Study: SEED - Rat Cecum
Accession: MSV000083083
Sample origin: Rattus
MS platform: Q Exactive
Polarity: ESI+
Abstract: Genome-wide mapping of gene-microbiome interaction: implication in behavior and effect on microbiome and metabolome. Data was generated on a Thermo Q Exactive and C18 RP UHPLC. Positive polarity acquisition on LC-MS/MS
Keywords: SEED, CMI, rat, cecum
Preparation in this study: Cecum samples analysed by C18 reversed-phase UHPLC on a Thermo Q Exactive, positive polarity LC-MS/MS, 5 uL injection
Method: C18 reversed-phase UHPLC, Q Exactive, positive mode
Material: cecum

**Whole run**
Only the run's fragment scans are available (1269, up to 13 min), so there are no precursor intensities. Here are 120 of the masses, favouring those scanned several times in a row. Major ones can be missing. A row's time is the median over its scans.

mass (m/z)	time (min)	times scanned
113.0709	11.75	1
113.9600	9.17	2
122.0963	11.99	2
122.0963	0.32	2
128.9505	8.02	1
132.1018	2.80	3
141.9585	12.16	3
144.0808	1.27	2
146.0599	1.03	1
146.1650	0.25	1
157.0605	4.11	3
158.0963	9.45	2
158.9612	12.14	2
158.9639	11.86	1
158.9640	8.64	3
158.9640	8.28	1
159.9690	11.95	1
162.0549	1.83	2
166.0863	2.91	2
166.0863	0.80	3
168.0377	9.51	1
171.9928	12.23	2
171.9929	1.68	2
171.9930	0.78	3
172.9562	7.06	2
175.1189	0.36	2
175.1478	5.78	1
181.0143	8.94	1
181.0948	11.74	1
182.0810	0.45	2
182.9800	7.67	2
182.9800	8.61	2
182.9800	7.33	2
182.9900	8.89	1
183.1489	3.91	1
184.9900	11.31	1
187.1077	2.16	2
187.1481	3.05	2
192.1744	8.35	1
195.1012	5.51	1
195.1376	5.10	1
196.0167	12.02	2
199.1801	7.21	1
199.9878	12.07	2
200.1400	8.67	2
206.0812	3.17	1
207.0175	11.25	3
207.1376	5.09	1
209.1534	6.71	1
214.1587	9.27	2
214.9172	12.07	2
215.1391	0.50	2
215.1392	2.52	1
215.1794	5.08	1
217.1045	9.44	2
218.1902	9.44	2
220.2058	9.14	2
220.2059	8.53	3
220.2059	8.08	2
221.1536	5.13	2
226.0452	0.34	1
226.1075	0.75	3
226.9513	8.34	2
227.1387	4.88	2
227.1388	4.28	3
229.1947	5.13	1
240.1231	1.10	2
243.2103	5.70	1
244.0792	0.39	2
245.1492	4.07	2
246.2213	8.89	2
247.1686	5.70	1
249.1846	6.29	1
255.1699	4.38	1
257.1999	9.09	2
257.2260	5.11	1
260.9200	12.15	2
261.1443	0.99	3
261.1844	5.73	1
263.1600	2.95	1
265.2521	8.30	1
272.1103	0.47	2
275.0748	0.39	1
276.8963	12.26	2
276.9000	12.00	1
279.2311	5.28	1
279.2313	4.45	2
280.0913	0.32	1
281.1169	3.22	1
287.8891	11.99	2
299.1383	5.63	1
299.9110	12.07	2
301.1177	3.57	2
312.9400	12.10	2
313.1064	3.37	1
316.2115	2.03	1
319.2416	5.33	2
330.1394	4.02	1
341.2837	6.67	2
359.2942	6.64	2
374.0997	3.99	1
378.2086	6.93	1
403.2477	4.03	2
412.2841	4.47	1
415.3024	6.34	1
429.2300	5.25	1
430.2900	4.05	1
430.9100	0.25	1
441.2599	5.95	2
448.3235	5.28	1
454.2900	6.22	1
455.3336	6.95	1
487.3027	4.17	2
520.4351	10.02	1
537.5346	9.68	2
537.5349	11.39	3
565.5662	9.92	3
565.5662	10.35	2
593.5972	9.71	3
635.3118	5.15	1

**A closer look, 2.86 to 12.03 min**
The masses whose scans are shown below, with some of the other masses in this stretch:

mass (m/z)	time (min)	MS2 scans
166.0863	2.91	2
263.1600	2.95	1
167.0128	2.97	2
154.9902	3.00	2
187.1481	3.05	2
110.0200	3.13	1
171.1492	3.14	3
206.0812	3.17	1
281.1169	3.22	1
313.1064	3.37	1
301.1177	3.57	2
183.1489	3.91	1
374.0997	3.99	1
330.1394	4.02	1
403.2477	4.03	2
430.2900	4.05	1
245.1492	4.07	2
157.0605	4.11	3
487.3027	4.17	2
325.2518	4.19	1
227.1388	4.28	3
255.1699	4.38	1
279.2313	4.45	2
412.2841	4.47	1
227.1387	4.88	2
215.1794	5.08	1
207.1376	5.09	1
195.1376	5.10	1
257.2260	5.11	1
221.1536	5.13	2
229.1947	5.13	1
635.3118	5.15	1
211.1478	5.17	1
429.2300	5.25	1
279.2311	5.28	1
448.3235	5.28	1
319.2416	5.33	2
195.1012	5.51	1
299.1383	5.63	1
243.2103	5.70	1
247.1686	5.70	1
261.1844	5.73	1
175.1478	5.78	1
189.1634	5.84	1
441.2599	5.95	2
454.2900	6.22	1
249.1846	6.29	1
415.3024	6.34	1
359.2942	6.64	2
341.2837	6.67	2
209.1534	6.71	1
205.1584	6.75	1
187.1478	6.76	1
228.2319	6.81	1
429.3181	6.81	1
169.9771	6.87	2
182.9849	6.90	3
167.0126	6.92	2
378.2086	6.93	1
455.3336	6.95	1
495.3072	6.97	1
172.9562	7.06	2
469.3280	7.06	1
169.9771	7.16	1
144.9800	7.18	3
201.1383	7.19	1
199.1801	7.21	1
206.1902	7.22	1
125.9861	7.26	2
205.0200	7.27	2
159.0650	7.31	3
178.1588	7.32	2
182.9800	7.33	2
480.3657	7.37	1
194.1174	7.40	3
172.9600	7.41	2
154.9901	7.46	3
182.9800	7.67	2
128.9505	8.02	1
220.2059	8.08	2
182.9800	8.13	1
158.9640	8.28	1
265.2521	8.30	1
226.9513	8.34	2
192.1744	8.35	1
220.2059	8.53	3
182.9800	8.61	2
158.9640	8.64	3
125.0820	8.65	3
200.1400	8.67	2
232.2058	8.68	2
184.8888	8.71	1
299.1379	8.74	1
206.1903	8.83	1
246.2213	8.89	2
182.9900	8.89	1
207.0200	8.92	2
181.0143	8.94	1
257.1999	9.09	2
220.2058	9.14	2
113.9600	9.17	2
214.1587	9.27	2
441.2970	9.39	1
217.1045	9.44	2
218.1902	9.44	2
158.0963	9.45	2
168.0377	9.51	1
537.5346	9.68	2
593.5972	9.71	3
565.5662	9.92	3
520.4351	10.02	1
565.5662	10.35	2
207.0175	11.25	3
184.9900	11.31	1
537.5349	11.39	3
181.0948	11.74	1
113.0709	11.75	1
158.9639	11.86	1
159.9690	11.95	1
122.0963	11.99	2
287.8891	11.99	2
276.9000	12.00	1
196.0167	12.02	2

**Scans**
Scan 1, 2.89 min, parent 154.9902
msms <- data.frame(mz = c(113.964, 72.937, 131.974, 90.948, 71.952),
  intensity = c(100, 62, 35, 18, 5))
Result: Reads as inorganic or metal-containing ion.

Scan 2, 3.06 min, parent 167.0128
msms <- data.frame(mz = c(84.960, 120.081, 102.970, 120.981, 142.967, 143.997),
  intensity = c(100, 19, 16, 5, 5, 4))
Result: Likely calcium adduct ion: CaC5H7N2O2+.

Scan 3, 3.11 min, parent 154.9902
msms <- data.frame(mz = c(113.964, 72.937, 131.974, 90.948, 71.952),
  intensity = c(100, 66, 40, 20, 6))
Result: Reads as inorganic or metal-containing ion.

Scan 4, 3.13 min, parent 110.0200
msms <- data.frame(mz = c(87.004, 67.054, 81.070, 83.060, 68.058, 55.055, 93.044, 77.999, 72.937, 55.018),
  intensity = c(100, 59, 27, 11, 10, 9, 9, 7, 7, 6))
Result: Reads as inorganic or metal-containing ion. A better scan would help confirm this.

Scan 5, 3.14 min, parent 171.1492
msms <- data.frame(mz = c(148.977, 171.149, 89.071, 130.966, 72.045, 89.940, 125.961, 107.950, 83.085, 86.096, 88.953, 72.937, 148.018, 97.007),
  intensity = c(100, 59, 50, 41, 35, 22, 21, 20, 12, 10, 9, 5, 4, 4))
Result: Best ion formula, uncertain: C9H19N2O+. Some main peaks are unassigned, so the spectrum may be mixed.

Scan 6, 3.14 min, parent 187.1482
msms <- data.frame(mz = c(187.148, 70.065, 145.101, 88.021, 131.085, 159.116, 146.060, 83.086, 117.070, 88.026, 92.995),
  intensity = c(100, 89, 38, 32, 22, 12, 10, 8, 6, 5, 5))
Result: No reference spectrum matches. No confident formula. Mass differences fit C2H4 to 159.116, C3H6 to 145.101, C4H8 to 131.085. Low-mass fragments fit 159.116 C12H15+, 145.101 C11H13+, 131.085 C10H11+, 117.070 C9H9+, 83.086 C6H11+.

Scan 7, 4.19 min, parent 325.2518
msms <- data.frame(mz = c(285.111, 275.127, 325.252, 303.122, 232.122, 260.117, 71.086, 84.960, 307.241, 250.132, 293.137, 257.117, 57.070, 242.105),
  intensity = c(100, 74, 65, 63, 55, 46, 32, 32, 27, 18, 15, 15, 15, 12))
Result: Ion formula C23H33O+; adduct and structure open. A better scan would help confirm this. Some main peaks are unassigned, so the spectrum may be mixed.

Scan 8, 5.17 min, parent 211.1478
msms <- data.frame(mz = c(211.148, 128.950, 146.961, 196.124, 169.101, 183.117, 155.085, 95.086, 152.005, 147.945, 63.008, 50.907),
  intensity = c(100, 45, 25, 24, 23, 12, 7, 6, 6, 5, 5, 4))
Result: Ion formula C16H19+; adduct and structure open.

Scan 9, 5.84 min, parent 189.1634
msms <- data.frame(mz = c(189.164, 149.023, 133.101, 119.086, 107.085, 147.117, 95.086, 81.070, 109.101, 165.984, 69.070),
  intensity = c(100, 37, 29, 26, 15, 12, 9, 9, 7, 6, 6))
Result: Fragments: 133.101 C10H13+, 119.086 C9H11+. Ion formula C14H21+; adduct and structure open.
Candidates for C14H22O [M+H-H2O]+, with the chance of each: C=C(C)C1CCC2(C)CCC(O)C=C2C1: 0.09; CC1(O)CCC2C=CCC3C(C21)C3(C)C (in silico): 0.03; CC1=CC2(C=CC(C)O2)C(C(C)C)CC1: 0.03; something else: 0.85

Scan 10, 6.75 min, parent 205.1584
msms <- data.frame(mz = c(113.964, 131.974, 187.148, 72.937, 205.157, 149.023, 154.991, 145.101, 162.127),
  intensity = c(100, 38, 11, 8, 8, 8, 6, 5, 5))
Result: Ion formula C14H21O+; adduct and structure open. Some main peaks are unassigned, so the spectrum may be mixed.

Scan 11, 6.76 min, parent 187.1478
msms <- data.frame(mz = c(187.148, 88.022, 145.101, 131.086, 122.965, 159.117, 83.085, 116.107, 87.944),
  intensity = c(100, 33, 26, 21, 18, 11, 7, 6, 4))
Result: Ion formula C14H19+; adduct and structure open.

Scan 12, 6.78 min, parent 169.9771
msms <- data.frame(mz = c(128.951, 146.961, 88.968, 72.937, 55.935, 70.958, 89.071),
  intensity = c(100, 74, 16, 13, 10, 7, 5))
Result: Reads as inorganic or metal-containing ion.

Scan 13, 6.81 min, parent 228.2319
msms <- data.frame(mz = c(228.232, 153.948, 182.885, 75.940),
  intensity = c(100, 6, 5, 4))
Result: Ion formula C14H30NO+; adduct and structure open. A better scan would help confirm this.

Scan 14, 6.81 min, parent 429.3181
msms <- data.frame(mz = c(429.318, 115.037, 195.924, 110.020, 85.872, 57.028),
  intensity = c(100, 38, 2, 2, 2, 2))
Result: Best ion formula, uncertain: C22H46NaO6+.

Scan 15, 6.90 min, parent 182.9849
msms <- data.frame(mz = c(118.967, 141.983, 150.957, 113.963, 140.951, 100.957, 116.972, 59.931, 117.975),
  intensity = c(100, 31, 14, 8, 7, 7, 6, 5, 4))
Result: Reads as inorganic or metal-containing ion.

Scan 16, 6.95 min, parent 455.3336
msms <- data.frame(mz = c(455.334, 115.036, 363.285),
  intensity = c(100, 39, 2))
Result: Peaks explained: 363.285 C21H40NaO3+, 115.036 C3H8NaO3+. C24H48NaO6+; most likely C24H48O6 as [M+Na]+. No structure assigned.

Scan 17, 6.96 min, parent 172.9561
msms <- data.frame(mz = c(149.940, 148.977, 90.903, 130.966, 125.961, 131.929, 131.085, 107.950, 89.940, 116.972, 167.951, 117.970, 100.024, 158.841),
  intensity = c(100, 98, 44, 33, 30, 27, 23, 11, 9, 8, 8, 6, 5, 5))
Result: Reads as inorganic or metal-containing ion.

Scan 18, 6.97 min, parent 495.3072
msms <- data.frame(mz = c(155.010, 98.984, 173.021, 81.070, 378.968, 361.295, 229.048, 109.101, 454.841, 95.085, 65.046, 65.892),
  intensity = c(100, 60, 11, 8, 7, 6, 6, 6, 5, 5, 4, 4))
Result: Fragment formulas: 361.295 C20H41O5+, 229.048 C6H14O7P+, 173.021 C3H10O6P+, 155.010 C3H8O5P+, 98.984 H4O4P+, 81.070 C6H9+. C24H48O8P+; most likely C24H47O8P as [M+H]+. No structure assigned. Likely class: Glycerophospholipids.

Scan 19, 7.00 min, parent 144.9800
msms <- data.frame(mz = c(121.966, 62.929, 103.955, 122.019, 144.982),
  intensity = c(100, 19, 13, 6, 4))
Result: Reads as inorganic or metal-containing ion.

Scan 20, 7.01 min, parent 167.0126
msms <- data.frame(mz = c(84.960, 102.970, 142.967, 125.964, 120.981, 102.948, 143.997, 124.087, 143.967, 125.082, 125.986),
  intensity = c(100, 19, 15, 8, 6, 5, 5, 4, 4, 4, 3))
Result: Reads as inorganic or metal-containing ion.

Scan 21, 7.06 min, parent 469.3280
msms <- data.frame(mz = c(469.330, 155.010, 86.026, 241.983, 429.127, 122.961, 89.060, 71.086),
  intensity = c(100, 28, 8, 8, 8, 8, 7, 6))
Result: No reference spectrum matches. No confident formula. Low-mass fragments fit 89.060 C4H9O2+, 71.086 C5H11+. Possible markers: 89.060 (polyethylene glycol unit).

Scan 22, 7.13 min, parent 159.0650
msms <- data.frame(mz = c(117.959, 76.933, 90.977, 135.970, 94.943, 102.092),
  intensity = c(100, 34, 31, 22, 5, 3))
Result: Reads as inorganic or metal-containing ion.

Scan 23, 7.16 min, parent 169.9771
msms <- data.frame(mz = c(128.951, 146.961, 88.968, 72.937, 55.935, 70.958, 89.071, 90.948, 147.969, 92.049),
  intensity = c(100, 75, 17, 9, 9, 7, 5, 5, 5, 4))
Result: Reads as inorganic or metal-containing ion.

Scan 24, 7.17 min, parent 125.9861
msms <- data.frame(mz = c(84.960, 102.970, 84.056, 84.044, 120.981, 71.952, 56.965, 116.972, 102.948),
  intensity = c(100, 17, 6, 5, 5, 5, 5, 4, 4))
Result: Likely calcium adduct ion: CaC3H4NO2+.

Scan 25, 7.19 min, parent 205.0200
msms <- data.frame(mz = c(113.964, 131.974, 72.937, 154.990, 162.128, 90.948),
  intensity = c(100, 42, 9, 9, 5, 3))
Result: Reads as inorganic or metal-containing ion.

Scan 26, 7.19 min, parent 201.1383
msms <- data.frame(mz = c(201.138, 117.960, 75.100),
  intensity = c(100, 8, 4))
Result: Ion formula C13H17N2+; adduct and structure open. A better scan would help confirm this.

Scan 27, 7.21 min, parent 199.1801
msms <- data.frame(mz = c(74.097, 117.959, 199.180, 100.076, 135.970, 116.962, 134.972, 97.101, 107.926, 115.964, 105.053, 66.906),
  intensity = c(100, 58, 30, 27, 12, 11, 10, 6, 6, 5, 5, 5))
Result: C11H23N2O+; most likely C11H22N2O as [M+H]+. No structure assigned. Likely class: Organic carbonic acids and derivatives.
Candidates for C11H22N2O [M+H]+, with the chance of each: 3-cyclohexyl-1,1-diethylurea, CCN(CC)C(=O)NC1CCCCC1: 0.49; something else: 0.51

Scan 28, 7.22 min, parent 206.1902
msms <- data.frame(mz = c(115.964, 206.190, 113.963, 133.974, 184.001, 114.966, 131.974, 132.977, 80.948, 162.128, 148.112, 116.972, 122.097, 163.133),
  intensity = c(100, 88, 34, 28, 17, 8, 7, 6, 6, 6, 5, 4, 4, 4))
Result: Best ion formula, uncertain: C14H24N+. This ion alone may not settle the call. Some main peaks are unassigned, so the spectrum may be mixed.

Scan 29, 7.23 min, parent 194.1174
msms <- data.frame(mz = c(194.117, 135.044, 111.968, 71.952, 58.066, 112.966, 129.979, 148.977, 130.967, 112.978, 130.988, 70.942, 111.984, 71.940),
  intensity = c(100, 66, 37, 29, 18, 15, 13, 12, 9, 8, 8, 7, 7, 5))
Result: Assigned product ions: 135.044 C8H7O2+, 58.066 C3H8N+. C11H16NO2+; most likely C11H16NO2 as [M]+. No structure assigned.

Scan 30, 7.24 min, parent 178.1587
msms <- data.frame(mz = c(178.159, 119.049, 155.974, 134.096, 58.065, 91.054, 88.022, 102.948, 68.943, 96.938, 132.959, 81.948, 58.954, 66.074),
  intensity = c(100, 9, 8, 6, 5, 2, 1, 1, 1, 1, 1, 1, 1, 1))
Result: Best ion formula, uncertain: C12H20N+.

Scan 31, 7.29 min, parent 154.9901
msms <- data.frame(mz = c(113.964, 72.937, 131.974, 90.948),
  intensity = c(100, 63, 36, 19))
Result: Reads as inorganic or metal-containing ion.

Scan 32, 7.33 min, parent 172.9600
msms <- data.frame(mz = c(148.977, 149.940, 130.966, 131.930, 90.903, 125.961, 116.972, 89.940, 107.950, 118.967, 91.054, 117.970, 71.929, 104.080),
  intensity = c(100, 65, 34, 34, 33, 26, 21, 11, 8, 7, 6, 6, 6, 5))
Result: Reads as inorganic or metal-containing ion.

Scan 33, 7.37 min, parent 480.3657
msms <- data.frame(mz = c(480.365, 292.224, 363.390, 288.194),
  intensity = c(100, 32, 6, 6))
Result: Best ion formula, uncertain: C26H51NNaO5+.

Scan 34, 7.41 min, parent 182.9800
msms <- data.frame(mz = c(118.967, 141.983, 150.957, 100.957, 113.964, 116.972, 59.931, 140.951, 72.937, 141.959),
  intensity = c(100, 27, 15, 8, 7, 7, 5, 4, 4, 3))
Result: Reads as inorganic or metal-containing ion.

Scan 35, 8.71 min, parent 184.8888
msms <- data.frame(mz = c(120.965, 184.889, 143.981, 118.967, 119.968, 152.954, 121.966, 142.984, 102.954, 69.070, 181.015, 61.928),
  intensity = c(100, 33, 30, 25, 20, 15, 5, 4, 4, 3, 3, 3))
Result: Reads as inorganic or metal-containing ion.

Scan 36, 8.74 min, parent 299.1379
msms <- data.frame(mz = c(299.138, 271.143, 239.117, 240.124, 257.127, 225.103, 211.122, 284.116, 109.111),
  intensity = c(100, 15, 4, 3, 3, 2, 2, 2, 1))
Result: Best ion formula, uncertain: C17H19N2O3+. A better scan would help confirm this.

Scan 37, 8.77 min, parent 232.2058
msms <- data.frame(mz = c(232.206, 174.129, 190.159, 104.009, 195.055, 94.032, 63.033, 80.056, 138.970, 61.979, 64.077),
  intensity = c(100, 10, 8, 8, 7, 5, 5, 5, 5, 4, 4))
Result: Ion formula C16H26N+; adduct and structure open. A better scan would help confirm this.

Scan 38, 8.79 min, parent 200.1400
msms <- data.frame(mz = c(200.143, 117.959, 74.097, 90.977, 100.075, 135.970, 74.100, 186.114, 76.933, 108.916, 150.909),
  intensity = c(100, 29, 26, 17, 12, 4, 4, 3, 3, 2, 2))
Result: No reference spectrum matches. No confident formula. Low-mass fragments fit 100.075 C5H10NO+, 74.097 C4H12N+.

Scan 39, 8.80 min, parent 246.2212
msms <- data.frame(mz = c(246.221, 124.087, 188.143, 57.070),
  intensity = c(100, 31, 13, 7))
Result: Ion formula C17H28N+; adduct and structure open. A better scan would help confirm this.

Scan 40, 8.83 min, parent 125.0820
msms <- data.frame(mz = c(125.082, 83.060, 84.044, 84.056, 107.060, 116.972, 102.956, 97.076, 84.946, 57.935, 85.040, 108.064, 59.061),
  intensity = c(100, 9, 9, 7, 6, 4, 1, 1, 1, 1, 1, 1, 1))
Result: Peaks explained: 84.056 C3H6N3+, 83.060 C4H7N2+, 59.061 C2H7N2+. Best ion formula, uncertain: C5H9N4+.

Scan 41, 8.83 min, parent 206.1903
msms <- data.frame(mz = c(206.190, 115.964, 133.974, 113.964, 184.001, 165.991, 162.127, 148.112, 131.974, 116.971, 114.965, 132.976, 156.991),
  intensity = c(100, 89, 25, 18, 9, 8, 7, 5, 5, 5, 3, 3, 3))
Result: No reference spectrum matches. No confident formula. Low-mass fragments fit 162.127 C11H16N+, 148.112 C10H14N+.

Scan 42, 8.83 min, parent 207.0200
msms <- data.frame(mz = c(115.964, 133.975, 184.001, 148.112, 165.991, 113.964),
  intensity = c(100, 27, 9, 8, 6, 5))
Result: Reads as inorganic or metal-containing ion. A better scan would help confirm this.

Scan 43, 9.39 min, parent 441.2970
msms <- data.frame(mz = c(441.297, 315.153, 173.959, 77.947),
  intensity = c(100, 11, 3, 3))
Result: Best ion formula, uncertain: C26H42NaO4+.

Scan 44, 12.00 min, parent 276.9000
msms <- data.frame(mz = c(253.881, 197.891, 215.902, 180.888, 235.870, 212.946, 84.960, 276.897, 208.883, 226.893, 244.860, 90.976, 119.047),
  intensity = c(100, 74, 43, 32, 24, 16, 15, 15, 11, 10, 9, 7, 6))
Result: Reads as inorganic or metal-containing ion.

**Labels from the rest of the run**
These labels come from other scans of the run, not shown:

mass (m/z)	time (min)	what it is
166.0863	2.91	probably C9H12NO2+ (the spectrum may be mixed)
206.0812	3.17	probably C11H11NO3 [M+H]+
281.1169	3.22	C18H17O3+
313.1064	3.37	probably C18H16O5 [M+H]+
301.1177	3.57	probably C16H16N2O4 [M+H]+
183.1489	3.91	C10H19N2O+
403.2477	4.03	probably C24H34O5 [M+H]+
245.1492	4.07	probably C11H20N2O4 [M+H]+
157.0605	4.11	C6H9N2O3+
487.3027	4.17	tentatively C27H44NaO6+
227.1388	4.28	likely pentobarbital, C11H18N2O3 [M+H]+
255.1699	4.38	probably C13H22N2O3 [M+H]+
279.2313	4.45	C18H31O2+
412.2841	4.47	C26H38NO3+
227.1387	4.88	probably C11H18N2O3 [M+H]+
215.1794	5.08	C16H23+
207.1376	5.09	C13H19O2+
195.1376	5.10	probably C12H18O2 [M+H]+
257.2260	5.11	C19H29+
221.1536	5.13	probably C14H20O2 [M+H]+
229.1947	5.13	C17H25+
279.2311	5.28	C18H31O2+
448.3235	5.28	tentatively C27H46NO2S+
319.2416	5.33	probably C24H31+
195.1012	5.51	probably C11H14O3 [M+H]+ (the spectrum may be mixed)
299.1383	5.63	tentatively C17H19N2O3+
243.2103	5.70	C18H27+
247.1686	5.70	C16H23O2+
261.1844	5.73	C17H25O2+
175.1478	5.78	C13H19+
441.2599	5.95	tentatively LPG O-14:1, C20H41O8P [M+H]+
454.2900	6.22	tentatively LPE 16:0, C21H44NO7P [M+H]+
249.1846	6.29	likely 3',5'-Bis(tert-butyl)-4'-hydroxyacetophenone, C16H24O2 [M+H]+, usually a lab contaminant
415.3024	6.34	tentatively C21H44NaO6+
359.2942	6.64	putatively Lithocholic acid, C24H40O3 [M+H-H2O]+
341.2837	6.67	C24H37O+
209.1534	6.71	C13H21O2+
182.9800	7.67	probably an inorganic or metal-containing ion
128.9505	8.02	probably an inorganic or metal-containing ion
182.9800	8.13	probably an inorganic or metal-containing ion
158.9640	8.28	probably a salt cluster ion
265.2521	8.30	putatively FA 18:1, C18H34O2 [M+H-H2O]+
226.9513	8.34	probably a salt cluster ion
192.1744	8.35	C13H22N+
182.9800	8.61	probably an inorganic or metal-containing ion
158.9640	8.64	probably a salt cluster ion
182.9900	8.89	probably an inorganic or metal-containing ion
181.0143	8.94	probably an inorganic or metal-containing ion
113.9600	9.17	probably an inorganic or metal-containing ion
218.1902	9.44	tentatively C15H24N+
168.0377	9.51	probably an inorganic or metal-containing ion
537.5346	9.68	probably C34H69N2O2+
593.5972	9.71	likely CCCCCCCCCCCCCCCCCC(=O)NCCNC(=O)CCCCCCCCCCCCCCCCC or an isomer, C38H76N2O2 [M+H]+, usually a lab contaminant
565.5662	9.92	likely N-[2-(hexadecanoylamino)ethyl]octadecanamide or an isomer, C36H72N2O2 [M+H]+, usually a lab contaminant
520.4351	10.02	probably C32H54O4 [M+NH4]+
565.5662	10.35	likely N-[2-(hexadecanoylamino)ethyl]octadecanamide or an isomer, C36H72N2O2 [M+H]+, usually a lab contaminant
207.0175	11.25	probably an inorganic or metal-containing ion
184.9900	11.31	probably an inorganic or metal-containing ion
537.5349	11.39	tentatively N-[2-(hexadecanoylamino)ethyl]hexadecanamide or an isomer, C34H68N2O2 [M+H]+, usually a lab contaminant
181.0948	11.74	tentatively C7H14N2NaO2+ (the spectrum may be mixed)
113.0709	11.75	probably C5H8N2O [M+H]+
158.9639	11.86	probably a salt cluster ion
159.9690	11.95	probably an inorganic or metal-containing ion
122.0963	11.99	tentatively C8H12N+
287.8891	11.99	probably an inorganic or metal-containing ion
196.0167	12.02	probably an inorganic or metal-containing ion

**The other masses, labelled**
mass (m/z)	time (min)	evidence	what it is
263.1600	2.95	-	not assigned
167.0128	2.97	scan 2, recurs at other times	probably a calcium adduct ion (perhaps background, or a peak's tail)
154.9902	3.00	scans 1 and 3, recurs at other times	probably an inorganic or metal-containing ion (perhaps background, or a peak's tail)
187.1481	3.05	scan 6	not assigned
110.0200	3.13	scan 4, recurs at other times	probably an inorganic or metal-containing ion (perhaps background, or a peak's tail)
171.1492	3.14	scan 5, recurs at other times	tentatively C9H19N2O+ (the spectrum may be mixed) (perhaps background, or a peak's tail)
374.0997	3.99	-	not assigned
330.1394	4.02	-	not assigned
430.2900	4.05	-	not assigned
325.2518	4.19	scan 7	probably C23H33O+ (the spectrum may be mixed)
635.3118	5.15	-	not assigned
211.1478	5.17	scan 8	probably C16H19+
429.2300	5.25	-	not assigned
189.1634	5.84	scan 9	C14H21+
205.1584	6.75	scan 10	probably C14H21O+ (the spectrum may be mixed)
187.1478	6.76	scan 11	C14H19+
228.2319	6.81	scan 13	probably C14H30NO+
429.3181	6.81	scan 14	tentatively C22H46NaO6+
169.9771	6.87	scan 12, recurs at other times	probably an inorganic or metal-containing ion (perhaps background, or a peak's tail)
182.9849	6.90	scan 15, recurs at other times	probably an inorganic or metal-containing ion (perhaps background, or a peak's tail)
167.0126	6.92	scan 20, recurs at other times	probably an inorganic or metal-containing ion (perhaps background, or a peak's tail)
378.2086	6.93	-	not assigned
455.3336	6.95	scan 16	probably C24H48O6 [M+Na]+
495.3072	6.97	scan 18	probably C24H47O8P [M+H]+
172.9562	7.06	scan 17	probably an inorganic or metal-containing ion
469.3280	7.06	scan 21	not assigned
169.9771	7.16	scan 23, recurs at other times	probably an inorganic or metal-containing ion (perhaps background, or a peak's tail)
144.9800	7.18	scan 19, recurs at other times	probably an inorganic or metal-containing ion (perhaps background, or a peak's tail)
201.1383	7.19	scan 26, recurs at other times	probably C13H17N2+ (perhaps background, or a peak's tail)
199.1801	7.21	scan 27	probably C11H22N2O [M+H]+
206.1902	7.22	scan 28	tentatively C14H24N+ (the spectrum may be mixed)
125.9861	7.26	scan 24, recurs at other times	probably a calcium adduct ion (perhaps background, or a peak's tail)
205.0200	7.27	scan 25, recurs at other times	probably an inorganic or metal-containing ion (perhaps background, or a peak's tail)
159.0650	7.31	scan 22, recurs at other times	probably an inorganic or metal-containing ion (perhaps background, or a peak's tail)
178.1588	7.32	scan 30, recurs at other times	tentatively C12H20N+ (perhaps background, or a peak's tail)
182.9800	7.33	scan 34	probably an inorganic or metal-containing ion
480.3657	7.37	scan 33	tentatively C26H51NNaO5+
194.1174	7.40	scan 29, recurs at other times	probably C11H16NO2 [M]+ (perhaps background, or a peak's tail)
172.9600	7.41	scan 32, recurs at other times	probably an inorganic or metal-containing ion (perhaps background, or a peak's tail)
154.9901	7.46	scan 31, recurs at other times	probably an inorganic or metal-containing ion (perhaps background, or a peak's tail)
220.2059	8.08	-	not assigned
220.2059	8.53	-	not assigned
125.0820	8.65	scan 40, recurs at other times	tentatively C5H9N4+ (perhaps background, or a peak's tail)
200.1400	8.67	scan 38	not assigned
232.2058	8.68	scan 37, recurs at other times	probably C16H26N+ (perhaps background, or a peak's tail)
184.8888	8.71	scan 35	probably an inorganic or metal-containing ion
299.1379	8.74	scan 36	tentatively C17H19N2O3+
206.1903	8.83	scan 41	not assigned
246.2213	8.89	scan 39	probably C17H28N+
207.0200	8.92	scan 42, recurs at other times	probably an inorganic or metal-containing ion (perhaps background, or a peak's tail)
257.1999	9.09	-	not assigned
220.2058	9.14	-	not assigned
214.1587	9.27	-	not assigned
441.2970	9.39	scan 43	tentatively C26H42NaO4+
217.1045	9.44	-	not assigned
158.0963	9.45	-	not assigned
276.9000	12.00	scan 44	probably an inorganic or metal-containing ion